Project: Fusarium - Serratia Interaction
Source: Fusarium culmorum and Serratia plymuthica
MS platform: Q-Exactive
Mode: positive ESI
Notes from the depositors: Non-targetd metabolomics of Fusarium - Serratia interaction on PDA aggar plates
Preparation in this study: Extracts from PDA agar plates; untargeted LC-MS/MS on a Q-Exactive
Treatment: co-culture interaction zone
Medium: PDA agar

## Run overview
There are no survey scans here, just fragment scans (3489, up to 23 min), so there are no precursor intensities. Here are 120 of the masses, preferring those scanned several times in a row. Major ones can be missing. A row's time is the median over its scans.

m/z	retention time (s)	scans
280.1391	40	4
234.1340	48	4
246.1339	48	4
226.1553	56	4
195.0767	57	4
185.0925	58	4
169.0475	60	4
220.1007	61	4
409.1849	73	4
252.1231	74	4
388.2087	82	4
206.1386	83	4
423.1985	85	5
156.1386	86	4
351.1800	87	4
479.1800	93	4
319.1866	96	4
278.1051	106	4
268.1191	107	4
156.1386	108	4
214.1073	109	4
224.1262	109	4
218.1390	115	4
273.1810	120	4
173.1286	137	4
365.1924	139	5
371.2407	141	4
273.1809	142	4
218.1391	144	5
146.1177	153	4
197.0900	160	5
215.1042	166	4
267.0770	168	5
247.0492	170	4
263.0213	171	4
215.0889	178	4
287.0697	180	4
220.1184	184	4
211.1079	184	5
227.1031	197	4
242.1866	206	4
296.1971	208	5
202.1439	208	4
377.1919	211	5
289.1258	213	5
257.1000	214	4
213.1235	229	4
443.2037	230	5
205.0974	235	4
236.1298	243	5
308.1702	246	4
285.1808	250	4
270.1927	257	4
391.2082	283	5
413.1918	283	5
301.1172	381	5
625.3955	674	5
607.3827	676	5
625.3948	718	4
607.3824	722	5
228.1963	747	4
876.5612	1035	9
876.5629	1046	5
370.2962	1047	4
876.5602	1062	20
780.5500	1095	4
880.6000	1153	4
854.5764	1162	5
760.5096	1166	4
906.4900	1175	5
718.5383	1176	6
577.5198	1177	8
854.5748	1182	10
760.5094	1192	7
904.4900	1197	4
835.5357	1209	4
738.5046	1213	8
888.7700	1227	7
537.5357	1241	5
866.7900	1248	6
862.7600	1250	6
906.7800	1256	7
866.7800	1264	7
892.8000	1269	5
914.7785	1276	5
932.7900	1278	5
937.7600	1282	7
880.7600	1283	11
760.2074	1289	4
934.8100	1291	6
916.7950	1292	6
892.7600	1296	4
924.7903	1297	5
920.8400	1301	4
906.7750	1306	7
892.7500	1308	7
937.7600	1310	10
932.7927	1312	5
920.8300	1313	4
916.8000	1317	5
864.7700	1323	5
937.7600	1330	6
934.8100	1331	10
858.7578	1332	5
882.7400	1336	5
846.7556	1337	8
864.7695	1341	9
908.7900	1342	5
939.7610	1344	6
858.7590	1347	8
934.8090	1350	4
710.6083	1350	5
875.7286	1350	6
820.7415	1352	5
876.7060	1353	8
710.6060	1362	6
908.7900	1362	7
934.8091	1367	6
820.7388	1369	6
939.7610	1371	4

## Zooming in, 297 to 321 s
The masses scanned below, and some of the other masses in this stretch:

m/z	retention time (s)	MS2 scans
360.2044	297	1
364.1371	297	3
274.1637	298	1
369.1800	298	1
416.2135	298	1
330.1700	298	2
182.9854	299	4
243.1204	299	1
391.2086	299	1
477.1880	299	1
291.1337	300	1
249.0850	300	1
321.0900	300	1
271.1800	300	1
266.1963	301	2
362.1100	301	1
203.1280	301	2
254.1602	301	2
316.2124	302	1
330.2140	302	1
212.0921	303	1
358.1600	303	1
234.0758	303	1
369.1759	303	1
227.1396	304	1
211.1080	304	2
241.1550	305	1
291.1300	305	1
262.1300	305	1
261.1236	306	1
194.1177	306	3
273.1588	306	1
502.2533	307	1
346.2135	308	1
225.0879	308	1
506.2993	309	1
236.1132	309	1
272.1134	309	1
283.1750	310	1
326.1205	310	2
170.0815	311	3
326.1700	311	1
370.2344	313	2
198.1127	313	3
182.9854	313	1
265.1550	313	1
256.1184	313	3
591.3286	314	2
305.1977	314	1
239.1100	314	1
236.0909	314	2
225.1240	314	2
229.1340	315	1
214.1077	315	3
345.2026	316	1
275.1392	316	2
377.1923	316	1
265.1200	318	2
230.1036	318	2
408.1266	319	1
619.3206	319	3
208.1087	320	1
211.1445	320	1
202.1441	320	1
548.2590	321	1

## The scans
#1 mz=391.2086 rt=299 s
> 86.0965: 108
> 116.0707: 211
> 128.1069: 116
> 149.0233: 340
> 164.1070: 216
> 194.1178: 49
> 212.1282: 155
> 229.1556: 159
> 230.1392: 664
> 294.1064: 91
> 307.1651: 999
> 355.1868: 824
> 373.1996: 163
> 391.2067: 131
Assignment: Likely formula C17H30N2O8 ([M+H]+, ion C17H31N2O8+). Confidence 0.98. Class: Carboxylic acids and derivatives.
Annotated peaks:
86.0965: C5H12N+
116.0707: C5H10NO2+
128.1069: C7H14NO+
149.0233: C8H5O3+
164.1070: C10H14NO+
194.1178: C11H16NO2+
212.1282: C11H18NO3+
229.1556: C11H21N2O3+
230.1392: C11H20NO4+
307.1651: C16H23N2O4+
355.1868: C17H27N2O6+ (2 H2O lost)
373.1996: C17H29N2O7+ (H2O lost)
391.2067: precursor
Chance of each structure for C17H30N2O8 [M+H]+:
CC(C)CC(NCC(=O)C(O)C(O)C(O)CO)C(=O)N1CCCC1C(=O)O (in silico): 15%
not listed: 85%

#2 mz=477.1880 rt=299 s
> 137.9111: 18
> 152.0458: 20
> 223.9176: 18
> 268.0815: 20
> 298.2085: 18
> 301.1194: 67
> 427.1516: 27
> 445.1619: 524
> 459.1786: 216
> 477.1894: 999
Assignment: Mass differences fit H2O to 459.1786, CH4O to 445.1619. Ranked ion formulas (unconfirmed): C23H29N2O9+ 0.33. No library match.

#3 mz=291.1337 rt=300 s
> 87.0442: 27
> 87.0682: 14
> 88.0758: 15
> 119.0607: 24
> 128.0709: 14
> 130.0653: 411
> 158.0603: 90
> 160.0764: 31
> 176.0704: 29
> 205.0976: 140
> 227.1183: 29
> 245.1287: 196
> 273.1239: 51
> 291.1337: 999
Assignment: Likely formula C15H18N2O4 ([M+H]+, ion C15H19N2O4+). Confidence 0.92. Class: Carboxylic acids and derivatives.
Annotated peaks:
87.0442: C4H7O2+
119.0607: C7H7N2+
130.0653: C9H8N+
158.0603: C10H8NO+
160.0764: C10H10NO+
176.0704: C10H10NO2+
205.0976: C11H13N2O2+ (C4H6O2 lost)
227.1183: C14H15N2O+ (CH2O2 + H2O lost)
245.1287: C14H17N2O2+ (CH2O2 lost)
273.1239: C15H17N2O3+ (H2O lost)
291.1337: precursor

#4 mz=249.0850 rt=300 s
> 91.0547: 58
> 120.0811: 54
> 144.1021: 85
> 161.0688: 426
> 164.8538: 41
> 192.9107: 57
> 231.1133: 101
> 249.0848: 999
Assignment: Likely formula C10H14N2O4 ([M+Na]+, ion C10H14N2NaO4+). Confidence 0.96.
Annotated peaks:
91.0547: C7H7+
120.0811: C8H10N+
144.1021: C7H14NO2+
161.0688: C7H10N2NaO+ (C3H4O3 lost)
249.0848: precursor
Chance of each structure for C10H14N2O4 [M+Na]+:
Porphobilinogen, NCc1[nH]cc(CCC(=O)O)c1CC(=O)O: 21%
not listed: 79%

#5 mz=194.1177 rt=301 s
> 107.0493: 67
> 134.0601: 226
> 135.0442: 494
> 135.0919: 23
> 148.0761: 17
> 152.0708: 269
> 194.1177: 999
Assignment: The ion is C11H16NO2+. Confidence 1.00.
Annotated peaks:
107.0493: C7H7O+ (C4H9NO lost)
134.0601: C8H8NO+ (C3H8O lost)
135.0442: C8H7O2+ (C3H9N lost)
152.0708: C8H10NO2+ (C3H6 lost)
194.1177: precursor
Chance of each structure:
isoproterenol, CC(C)NCC(O)c1ccc(O)c(O)c1 as [M+H-H2O]+: 14%
2-phenyl-2-(propan-2-ylamino)acetic acid, CC(C)NC(C(=O)O)c1ccccc1 as [M+H]+: 6%
(4-carboxyphenyl)methyl-trimethylazanium, C[N+](C)(C)Cc1ccc(C(=O)O)cc1 as [M]+: 5%
2-phenyl-2-(propylamino)acetic acid, CCCNC(C(=O)O)c1ccccc1 as [M+H]+: 4%
not listed: 71%

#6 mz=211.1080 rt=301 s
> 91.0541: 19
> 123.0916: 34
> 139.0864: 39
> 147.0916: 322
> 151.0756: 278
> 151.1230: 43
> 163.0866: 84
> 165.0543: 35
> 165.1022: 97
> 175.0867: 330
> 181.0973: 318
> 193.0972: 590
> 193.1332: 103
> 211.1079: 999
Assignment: The ion is C10H15N2O3+. Confidence 1.00.
Annotated peaks:
123.0916: C7H11N2+ (C3H4O3 lost)
139.0864: C7H11N2O+ (C3H4O2 lost)
147.0916: C9H11N2+ (CH2O2 + H2O lost)
151.0756: C9H11O2+ (CH4N2O lost)
163.0866: C9H11N2O+ (CH4O2 lost)
165.0543: C9H9O3+ (CH6N2 lost)
165.1022: C9H13N2O+ (CH2O2 lost)
175.0867: C10H11N2O+ (2 H2O lost)
181.0973: C9H13N2O2+ (CH2O lost)
193.0972: C10H13N2O2+ (H2O lost)
211.1079: precursor

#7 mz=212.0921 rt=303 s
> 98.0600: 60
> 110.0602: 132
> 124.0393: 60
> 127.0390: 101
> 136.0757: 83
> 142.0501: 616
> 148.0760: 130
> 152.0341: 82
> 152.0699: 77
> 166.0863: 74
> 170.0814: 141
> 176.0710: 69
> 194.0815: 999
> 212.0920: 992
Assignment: Likely formula C10H13NO4 ([M+H]+, ion C10H14NO4+). Confidence 0.98.
Annotated peaks:
98.0600: C5H8NO+
110.0602: C6H8NO+
124.0393: C6H6NO2+ (C4H8O2 lost)
127.0390: C6H7O3+ (C4H7NO lost)
136.0757: C8H10NO+ (C2H4O3 lost)
142.0501: C6H8NO3+ (C4H6O lost)
148.0760: C9H10NO+ (CH2O2 + H2O lost)
152.0341: C7H6NO3+ (C3H8O lost)
152.0699: C8H10NO2+ (C2H4O2 lost)
166.0863: C9H12NO2+ (CH2O2 lost)
170.0814: C8H12NO3+ (C2H2O lost)
176.0710: C10H10NO2+ (2 H2O lost)
194.0815: C10H12NO3+ (H2O lost)
212.0920: precursor

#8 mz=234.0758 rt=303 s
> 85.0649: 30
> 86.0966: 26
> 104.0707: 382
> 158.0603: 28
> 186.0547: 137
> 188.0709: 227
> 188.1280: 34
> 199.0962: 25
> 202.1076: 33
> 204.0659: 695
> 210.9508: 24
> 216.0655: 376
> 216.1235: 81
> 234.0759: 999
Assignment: Elutes with scan 7, and the two masses fit one molecule, C10H13NO4, as [M+H]+ there and [M+Na]+ here. From this scan alone: The ion is C12H12NO4+. Confidence 0.99.
Annotated peaks:
158.0603: C10H8NO+ (C2H4O3 lost)
186.0547: C11H8NO2+ (CH4O2 lost)
188.0709: C11H10NO2+ (CH2O2 lost)
204.0659: C11H10NO3+ (CH2O lost)
216.0655: C12H10NO3+ (H2O lost)
234.0759: precursor

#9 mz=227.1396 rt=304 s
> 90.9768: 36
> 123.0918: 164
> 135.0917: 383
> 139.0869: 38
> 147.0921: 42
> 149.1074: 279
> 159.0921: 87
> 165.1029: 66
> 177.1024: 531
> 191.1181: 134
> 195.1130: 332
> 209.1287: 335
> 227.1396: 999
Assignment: Likely formula C11H18N2O3 ([M+H]+, ion C11H19N2O3+). Confidence 0.74.
Annotated peaks:
123.0918: C7H11N2+
135.0917: C8H11N2+ (C3H8O3 lost)
139.0869: C7H11N2O+ (C4H8O2 lost)
147.0921: C9H11N2+
149.1074: C9H13N2+ (C2H6O3 lost)
159.0921: C10H11N2+
165.1029: C9H13N2O+ (C2H6O2 lost)
177.1024: C10H13N2O+
191.1181: C11H15N2O+ (2 H2O lost)
195.1130: C10H15N2O2+ (CH4O lost)
209.1287: C11H17N2O2+ (H2O lost)
227.1396: precursor

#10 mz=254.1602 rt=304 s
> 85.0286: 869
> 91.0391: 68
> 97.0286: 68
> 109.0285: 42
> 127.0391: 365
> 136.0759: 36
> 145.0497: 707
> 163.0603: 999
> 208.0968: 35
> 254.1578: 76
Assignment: Likely formula C10H20O6 ([M+NH4]+, ion C10H24NO6+). Some main peaks are unassigned, so the spectrum may be mixed.

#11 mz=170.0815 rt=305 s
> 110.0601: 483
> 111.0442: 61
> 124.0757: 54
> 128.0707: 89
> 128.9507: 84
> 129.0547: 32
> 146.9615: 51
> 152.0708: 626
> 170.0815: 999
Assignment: The ion is C8H12NO3+. Confidence 1.00.
Annotated peaks:
110.0601: C6H8NO+ (C2H4O2 lost)
111.0442: C6H7O2+ (C2H5NO lost)
124.0757: C7H10NO+ (CH2O2 lost)
128.0707: C6H10NO2+ (C2H2O lost)
129.0547: C6H9O3+ (C2H3N lost)
152.0708: C8H10NO2+ (H2O lost)
170.0815: precursor

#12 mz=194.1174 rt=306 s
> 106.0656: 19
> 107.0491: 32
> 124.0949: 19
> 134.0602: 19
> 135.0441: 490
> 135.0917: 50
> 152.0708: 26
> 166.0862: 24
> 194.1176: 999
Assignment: The ion is C11H16NO2+. Confidence 1.00.
Annotated peaks:
107.0491: C7H7O+ (C4H9NO lost)
135.0441: C8H7O2+ (C3H9N lost)
152.0708: C8H10NO2+ (C3H6 lost)
166.0862: C9H12NO2+ (C2H4 lost)
194.1176: precursor

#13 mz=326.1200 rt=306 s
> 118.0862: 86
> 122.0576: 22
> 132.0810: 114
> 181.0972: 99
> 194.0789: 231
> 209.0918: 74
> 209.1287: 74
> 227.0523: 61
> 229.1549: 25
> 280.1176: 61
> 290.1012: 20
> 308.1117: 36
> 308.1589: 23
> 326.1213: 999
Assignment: Mass differences fit C5H8O4 to 194.0789. Fragments with one fitting formula: 132.0810 C9H10N+, 118.0862 C5H12NO2+. Ranked ion formulas (unconfirmed): C11H24N3O4S2+ 0.35. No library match.

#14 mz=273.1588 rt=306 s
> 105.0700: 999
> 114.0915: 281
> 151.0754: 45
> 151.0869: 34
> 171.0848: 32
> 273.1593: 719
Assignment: Ranked ion formulas (unconfirmed): C16H21N2O2+ 0.57. Top candidate: [M+H]+ of C16H20N2O2. Assuming C16H21N2O2+: fragments: 151.0754 C9H11O2+, 114.0915 C6H12NO+, 105.0700 C8H9+. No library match.

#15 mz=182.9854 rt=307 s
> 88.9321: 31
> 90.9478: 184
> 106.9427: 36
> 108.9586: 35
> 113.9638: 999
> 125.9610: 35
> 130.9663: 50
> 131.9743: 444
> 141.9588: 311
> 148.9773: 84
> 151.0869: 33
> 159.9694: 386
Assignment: Likely inorganic or metal-containing ion. Confidence 0.80.

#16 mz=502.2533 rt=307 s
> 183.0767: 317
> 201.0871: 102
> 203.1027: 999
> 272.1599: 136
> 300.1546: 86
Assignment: Likely formula C21H35N5O9 ([M+H]+, ion C21H36N5O9+). Confidence 0.97.
Annotated peaks:
183.0767: C8H11N2O3+
201.0871: C8H13N2O4+
203.1027: C8H15N2O4+
272.1599: C12H22N3O4+
300.1546: C13H22N3O5+

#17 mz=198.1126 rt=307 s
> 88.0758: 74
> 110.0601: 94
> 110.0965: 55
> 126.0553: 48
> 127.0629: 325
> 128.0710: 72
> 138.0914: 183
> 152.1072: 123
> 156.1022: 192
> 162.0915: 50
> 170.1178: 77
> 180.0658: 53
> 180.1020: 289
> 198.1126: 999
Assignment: Likely formula C10H15NO3 ([M+H]+, ion C10H16NO3+). Confidence 0.70.
Annotated peaks:
88.0758: C4H10NO+
110.0601: C6H8NO+ (C4H8O2 lost)
110.0965: C7H12N+ (C3H4O3 lost)
126.0553: C6H8NO2+ (C4H8O lost)
128.0710: C6H10NO2+ (C4H6O lost)
138.0914: C8H12NO+ (C2H4O2 lost)
152.1072: C9H14NO+ (CH2O2 lost)
156.1022: C8H14NO2+ (C2H2O lost)
162.0915: C10H12NO+ (2 H2O lost)
170.1178: C9H16NO2+ (CO lost)
180.1020: C10H14NO2+ (H2O lost)
198.1126: precursor

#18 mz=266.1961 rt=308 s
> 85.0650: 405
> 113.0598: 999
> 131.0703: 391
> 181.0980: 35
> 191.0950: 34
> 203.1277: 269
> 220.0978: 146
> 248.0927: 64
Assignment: Likely formula C12H24O5 ([M+NH4]+, ion C12H28NO5+). Confidence 0.82.
Annotated peaks:
85.0650: C5H9O+
113.0598: C6H9O2+
131.0703: C6H11O3+
203.1277: C10H19O4+

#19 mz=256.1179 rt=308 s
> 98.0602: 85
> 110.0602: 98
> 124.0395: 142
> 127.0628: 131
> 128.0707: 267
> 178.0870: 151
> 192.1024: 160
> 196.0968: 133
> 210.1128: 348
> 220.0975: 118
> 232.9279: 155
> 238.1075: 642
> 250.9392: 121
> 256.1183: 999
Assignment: Likely formula C12H17NO5 ([M+H]+, ion C12H18NO5+). Confidence 0.96. Class: Carboxylic acids and derivatives.
Annotated peaks:
98.0602: C5H8NO+
110.0602: C6H8NO+
124.0395: C6H6NO2+
128.0707: C6H10NO2+
178.0870: C10H12NO2+ (C2H6O3 lost)
192.1024: C11H14NO2+ (CH2O2 + H2O lost)
196.0968: C10H14NO3+ (C2H4O2 lost)
210.1128: C11H16NO3+ (CH2O2 lost)
220.0975: C12H14NO3+ (2 H2O lost)
238.1075: C12H16NO4+ (H2O lost)
256.1183: precursor

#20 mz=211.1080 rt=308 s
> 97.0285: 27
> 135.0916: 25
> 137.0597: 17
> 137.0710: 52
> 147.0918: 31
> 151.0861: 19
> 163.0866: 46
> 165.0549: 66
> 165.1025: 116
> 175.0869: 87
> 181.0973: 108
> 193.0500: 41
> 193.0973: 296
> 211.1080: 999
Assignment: The ion is C10H15N2O3+. Confidence 1.00.
Annotated peaks:
97.0285: C5H5O2+
135.0916: C8H11N2+ (C2H4O3 lost)
137.0597: C8H9O2+ (C2H6N2O lost)
137.0710: C7H9N2O+ (C3H6O2 lost)
147.0918: C9H11N2+ (CH2O2 + H2O lost)
151.0861: C8H11N2O+ (C2H4O2 lost)
163.0866: C9H11N2O+ (CH4O2 lost)
165.0549: C9H9O3+ (CH6N2 lost)
165.1025: C9H13N2O+ (CH2O2 lost)
175.0869: C10H11N2O+ (2 H2O lost)
181.0973: C9H13N2O2+ (CH2O lost)
193.0973: C10H13N2O2+ (H2O lost)
211.1080: precursor

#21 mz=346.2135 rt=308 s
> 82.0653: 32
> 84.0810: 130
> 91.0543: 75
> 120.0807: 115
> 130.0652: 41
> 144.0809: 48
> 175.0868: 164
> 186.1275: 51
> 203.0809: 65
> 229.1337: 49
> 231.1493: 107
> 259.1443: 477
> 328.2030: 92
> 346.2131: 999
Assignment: Likely formula C19H27N3O3 ([M+H]+, ion C19H28N3O3+). Confidence 0.81.
Annotated peaks:
82.0653: C5H8N+
84.0810: C5H10N+
91.0543: C7H7+
120.0807: C8H10N+
130.0652: C9H8N+
144.0809: C10H10N+
175.0868: C10H11N2O+
186.1275: C13H16N+
203.0809: C11H11N2O2+
229.1337: C14H17N2O+
231.1493: C14H19N2O+
259.1443: C15H19N2O2+ (C4H9NO lost)
328.2030: C19H26N3O2+ (H2O lost)
346.2131: precursor

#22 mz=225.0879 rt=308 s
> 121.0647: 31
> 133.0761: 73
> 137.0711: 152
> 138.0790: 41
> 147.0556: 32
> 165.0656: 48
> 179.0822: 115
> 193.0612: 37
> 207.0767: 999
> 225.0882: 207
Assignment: Likely formula C10H12N2O4 ([M+H]+, ion C10H13N2O4+). Confidence 0.96.
Annotated peaks:
133.0761: C8H9N2+ (C2H4O4 lost)
137.0711: C7H9N2O+ (C3H4O3 lost)
165.0656: C8H9N2O2+ (C2H4O2 lost)
179.0822: C9H11N2O2+ (CH2O2 lost)
207.0767: C10H11N2O3+ (H2O lost)
225.0882: precursor
Chance of each structure for C10H12N2O4 [M+H]+:
3-[5-(2-carboxyethyl)pyrazin-2-yl]propanoic acid, O=C(O)CCc1cnc(CCC(=O)O)cn1: 28%
not listed: 72%

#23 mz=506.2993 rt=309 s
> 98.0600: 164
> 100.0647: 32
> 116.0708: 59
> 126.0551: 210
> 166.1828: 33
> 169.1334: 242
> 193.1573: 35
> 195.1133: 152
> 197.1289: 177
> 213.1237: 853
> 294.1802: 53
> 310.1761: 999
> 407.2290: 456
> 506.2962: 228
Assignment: Likely formula C25H39N5O6 ([M+H]+, ion C25H40N5O6+). Confidence 0.97. Class: Polypeptides.
Annotated peaks:
98.0600: C5H8NO+
116.0708: C5H10NO2+
126.0551: C6H8NO2+
169.1334: C9H17N2O+
195.1133: C10H15N2O2+
197.1289: C10H17N2O2+
213.1237: C10H17N2O3+
294.1802: C15H24N3O3+
310.1761: C15H24N3O4+
407.2290: C20H31N4O5+ (C5H9NO lost)
506.2962: precursor
Chance of each structure for C25H39N5O6 [M+H]+:
CC(C)C(N)C(=O)N1CCCC1C(=O)N1CCCC1C(=O)N1CCCC1C(=O)N1CCCC1C(=O)O (in silico): 20%
not listed: 80%

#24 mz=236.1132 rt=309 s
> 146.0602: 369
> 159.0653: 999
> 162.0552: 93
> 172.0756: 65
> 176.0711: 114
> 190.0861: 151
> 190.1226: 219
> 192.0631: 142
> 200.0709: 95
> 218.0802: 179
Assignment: The ion is C9H18NO6+. Confidence 1.00.
Annotated peaks:
159.0653: C7H11O4+ (C2H7NO2 lost)

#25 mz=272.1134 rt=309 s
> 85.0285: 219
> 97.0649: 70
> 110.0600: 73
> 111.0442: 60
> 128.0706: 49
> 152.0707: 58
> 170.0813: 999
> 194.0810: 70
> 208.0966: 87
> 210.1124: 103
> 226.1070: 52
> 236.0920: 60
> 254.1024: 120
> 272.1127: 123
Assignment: Likely formula C12H17NO6 ([M+H]+, ion C12H18NO6+). Confidence 0.73.
Annotated peaks:
85.0285: C4H5O2+
97.0649: C6H9O+
110.0600: C6H8NO+
111.0442: C6H7O2+
128.0706: C6H10NO2+
152.0707: C8H10NO2+
170.0813: C8H12NO3+
194.0810: C10H12NO3+ (C2H6O3 lost)
208.0966: C11H14NO3+ (CH2O2 + H2O lost)
210.1124: C11H16NO3+ (CH2O3 lost)
226.1070: C11H16NO4+ (CH2O2 lost)
236.0920: C12H14NO4+ (2 H2O lost)
254.1024: C12H16NO5+ (H2O lost)
272.1127: precursor

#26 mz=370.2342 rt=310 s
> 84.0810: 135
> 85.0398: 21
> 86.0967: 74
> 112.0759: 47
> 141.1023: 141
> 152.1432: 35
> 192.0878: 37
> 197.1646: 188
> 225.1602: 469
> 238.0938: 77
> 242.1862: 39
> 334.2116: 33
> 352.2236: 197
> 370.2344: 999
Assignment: The ion is C18H32N3O5+. Confidence 0.98.
Annotated peaks:
84.0810: C5H10N+
85.0398: C3H5N2O+
86.0967: C5H12N+
112.0759: C6H10NO+
141.1023: C7H13N2O+
152.1432: C10H18N+
192.0878: C7H14NO5+
197.1646: C11H21N2O+
225.1602: C12H21N2O2+
238.0938: C11H14N2O4+•
242.1862: C12H24N3O2+
334.2116: C18H28N3O3+ (2 H2O lost)
352.2236: C18H30N3O4+ (H2O lost)
370.2344: precursor

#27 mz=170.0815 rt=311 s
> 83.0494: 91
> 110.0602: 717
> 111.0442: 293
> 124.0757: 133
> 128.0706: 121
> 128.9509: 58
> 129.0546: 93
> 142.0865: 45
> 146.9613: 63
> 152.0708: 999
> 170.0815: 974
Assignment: The ion is C8H12NO3+. Confidence 1.00.
Annotated peaks:
83.0494: C5H7O+ (C3H5NO2 lost)
110.0602: C6H8NO+ (C2H4O2 lost)
111.0442: C6H7O2+ (C2H5NO lost)
124.0757: C7H10NO+ (CH2O2 lost)
128.0706: C6H10NO2+ (C2H2O lost)
129.0546: C6H9O3+ (C2H3N lost)
142.0865: C7H12NO2+ (CO lost)
152.0708: C8H10NO2+ (H2O lost)
170.0815: precursor

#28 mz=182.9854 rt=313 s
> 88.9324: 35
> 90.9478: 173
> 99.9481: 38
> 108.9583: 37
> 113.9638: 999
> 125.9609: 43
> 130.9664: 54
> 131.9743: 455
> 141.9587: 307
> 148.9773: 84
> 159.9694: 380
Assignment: Likely inorganic or metal-containing ion. Confidence 0.80.

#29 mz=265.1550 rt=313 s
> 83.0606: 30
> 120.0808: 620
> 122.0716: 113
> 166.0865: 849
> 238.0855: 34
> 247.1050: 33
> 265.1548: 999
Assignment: Likely formula C14H20N2O3 ([M+H]+, ion C14H21N2O3+). Confidence 0.96. Class: Carboxylic acids and derivatives.
Annotated peaks:
120.0808: C8H10N+
122.0716: C8H10O+•
166.0865: C9H12NO2+ (C5H9NO lost)
265.1548: precursor

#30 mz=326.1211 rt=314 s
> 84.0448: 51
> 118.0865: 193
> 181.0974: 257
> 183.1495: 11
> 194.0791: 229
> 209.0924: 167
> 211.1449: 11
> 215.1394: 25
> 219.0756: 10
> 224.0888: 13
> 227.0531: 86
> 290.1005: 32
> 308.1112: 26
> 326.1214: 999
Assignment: Best ion formula, uncertain: C13H21NNaO7+. This ion alone may not settle the call. Confidence 0.70.
Annotated peaks:
84.0448: C4H6NO+
118.0865: C5H12NO2+
194.0791: C8H13NNaO3+
224.0888: C9H15NNaO4+
227.0531: C8H12NaO6+ (C5H9NO lost)
308.1112: C13H19NNaO6+ (H2O lost)
326.1214: precursor

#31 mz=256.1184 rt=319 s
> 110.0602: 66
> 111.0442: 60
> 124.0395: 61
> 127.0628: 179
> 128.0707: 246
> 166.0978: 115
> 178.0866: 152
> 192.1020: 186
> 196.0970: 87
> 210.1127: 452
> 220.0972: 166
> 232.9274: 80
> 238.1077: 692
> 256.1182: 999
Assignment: Likely formula C12H17NO5 ([M+H]+, ion C12H18NO5+). Confidence 0.96. Class: Carboxylic acids and derivatives.
Annotated peaks:
110.0602: C6H8NO+
111.0442: C6H7O2+
124.0395: C6H6NO2+
128.0707: C6H10NO2+
166.0978: C10H14O2+•
178.0866: C10H12NO2+ (C2H6O3 lost)
192.1020: C11H14NO2+ (CH2O2 + H2O lost)
196.0970: C10H14NO3+ (C2H4O2 lost)
210.1127: C11H16NO3+ (CH2O2 lost)
220.0972: C12H14NO3+ (2 H2O lost)
238.1077: C12H16NO4+ (H2O lost)
256.1182: precursor

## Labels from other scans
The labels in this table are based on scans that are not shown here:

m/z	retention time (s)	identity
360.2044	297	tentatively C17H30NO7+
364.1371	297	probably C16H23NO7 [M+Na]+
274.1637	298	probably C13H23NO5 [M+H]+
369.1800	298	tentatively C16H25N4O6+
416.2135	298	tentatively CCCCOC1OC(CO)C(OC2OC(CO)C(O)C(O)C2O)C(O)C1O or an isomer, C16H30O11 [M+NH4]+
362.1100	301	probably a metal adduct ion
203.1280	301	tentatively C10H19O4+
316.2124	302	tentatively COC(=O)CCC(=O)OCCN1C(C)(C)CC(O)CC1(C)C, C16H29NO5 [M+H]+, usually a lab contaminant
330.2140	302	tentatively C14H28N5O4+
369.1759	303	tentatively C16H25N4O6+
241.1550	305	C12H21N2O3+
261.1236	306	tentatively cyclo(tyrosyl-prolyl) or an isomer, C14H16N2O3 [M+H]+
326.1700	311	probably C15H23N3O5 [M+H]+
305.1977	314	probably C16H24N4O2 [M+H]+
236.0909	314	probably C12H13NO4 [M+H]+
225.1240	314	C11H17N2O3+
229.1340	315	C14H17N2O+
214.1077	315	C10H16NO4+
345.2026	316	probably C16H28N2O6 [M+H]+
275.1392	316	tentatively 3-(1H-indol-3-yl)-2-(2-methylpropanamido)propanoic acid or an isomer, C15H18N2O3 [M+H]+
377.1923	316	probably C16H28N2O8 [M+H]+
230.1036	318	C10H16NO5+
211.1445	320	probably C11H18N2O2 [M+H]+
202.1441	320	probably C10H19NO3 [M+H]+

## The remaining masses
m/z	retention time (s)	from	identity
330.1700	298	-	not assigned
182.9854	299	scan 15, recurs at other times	probably an inorganic or metal-containing ion (perhaps background, or a peak's tail)
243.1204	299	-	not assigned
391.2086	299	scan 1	probably C17H30N2O8 [M+H]+
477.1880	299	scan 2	not assigned
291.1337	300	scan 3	probably C15H18N2O4 [M+H]+
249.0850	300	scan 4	probably C10H14N2O4 [M+Na]+
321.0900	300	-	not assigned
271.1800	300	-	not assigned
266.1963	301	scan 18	probably C12H24O5 [M+NH4]+
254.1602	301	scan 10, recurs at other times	probably C10H20O6 [M+NH4]+ (the spectrum may be mixed) (perhaps background, or a peak's tail)
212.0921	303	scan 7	probably C10H13NO4 [M+H]+
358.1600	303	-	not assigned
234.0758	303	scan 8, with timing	C12H12NO4+, though it may just be [M+Na]+ of the molecule that gives 212.0921 (C10H13NO4)
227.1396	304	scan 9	probably C11H18N2O3 [M+H]+
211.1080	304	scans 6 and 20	C10H15N2O3+
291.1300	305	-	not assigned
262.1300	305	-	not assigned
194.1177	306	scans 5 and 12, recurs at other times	C11H16NO2+ (perhaps background, or a peak's tail)
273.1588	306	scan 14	not assigned
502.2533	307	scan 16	probably C21H35N5O9 [M+H]+
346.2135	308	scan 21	probably C19H27N3O3 [M+H]+
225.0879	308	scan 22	probably C10H12N2O4 [M+H]+
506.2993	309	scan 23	probably C25H39N5O6 [M+H]+
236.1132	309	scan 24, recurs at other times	C9H18NO6+ (perhaps background, or a peak's tail)
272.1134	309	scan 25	probably C12H17NO6 [M+H]+
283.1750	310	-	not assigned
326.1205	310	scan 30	tentatively C13H21NNaO7+
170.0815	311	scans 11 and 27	C8H12NO3+
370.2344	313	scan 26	C18H32N3O5+
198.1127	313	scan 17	probably C10H15NO3 [M+H]+
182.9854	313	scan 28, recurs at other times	probably an inorganic or metal-containing ion (perhaps background, or a peak's tail)
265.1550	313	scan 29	probably C14H20N2O3 [M+H]+
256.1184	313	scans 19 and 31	probably C12H17NO5 [M+H]+
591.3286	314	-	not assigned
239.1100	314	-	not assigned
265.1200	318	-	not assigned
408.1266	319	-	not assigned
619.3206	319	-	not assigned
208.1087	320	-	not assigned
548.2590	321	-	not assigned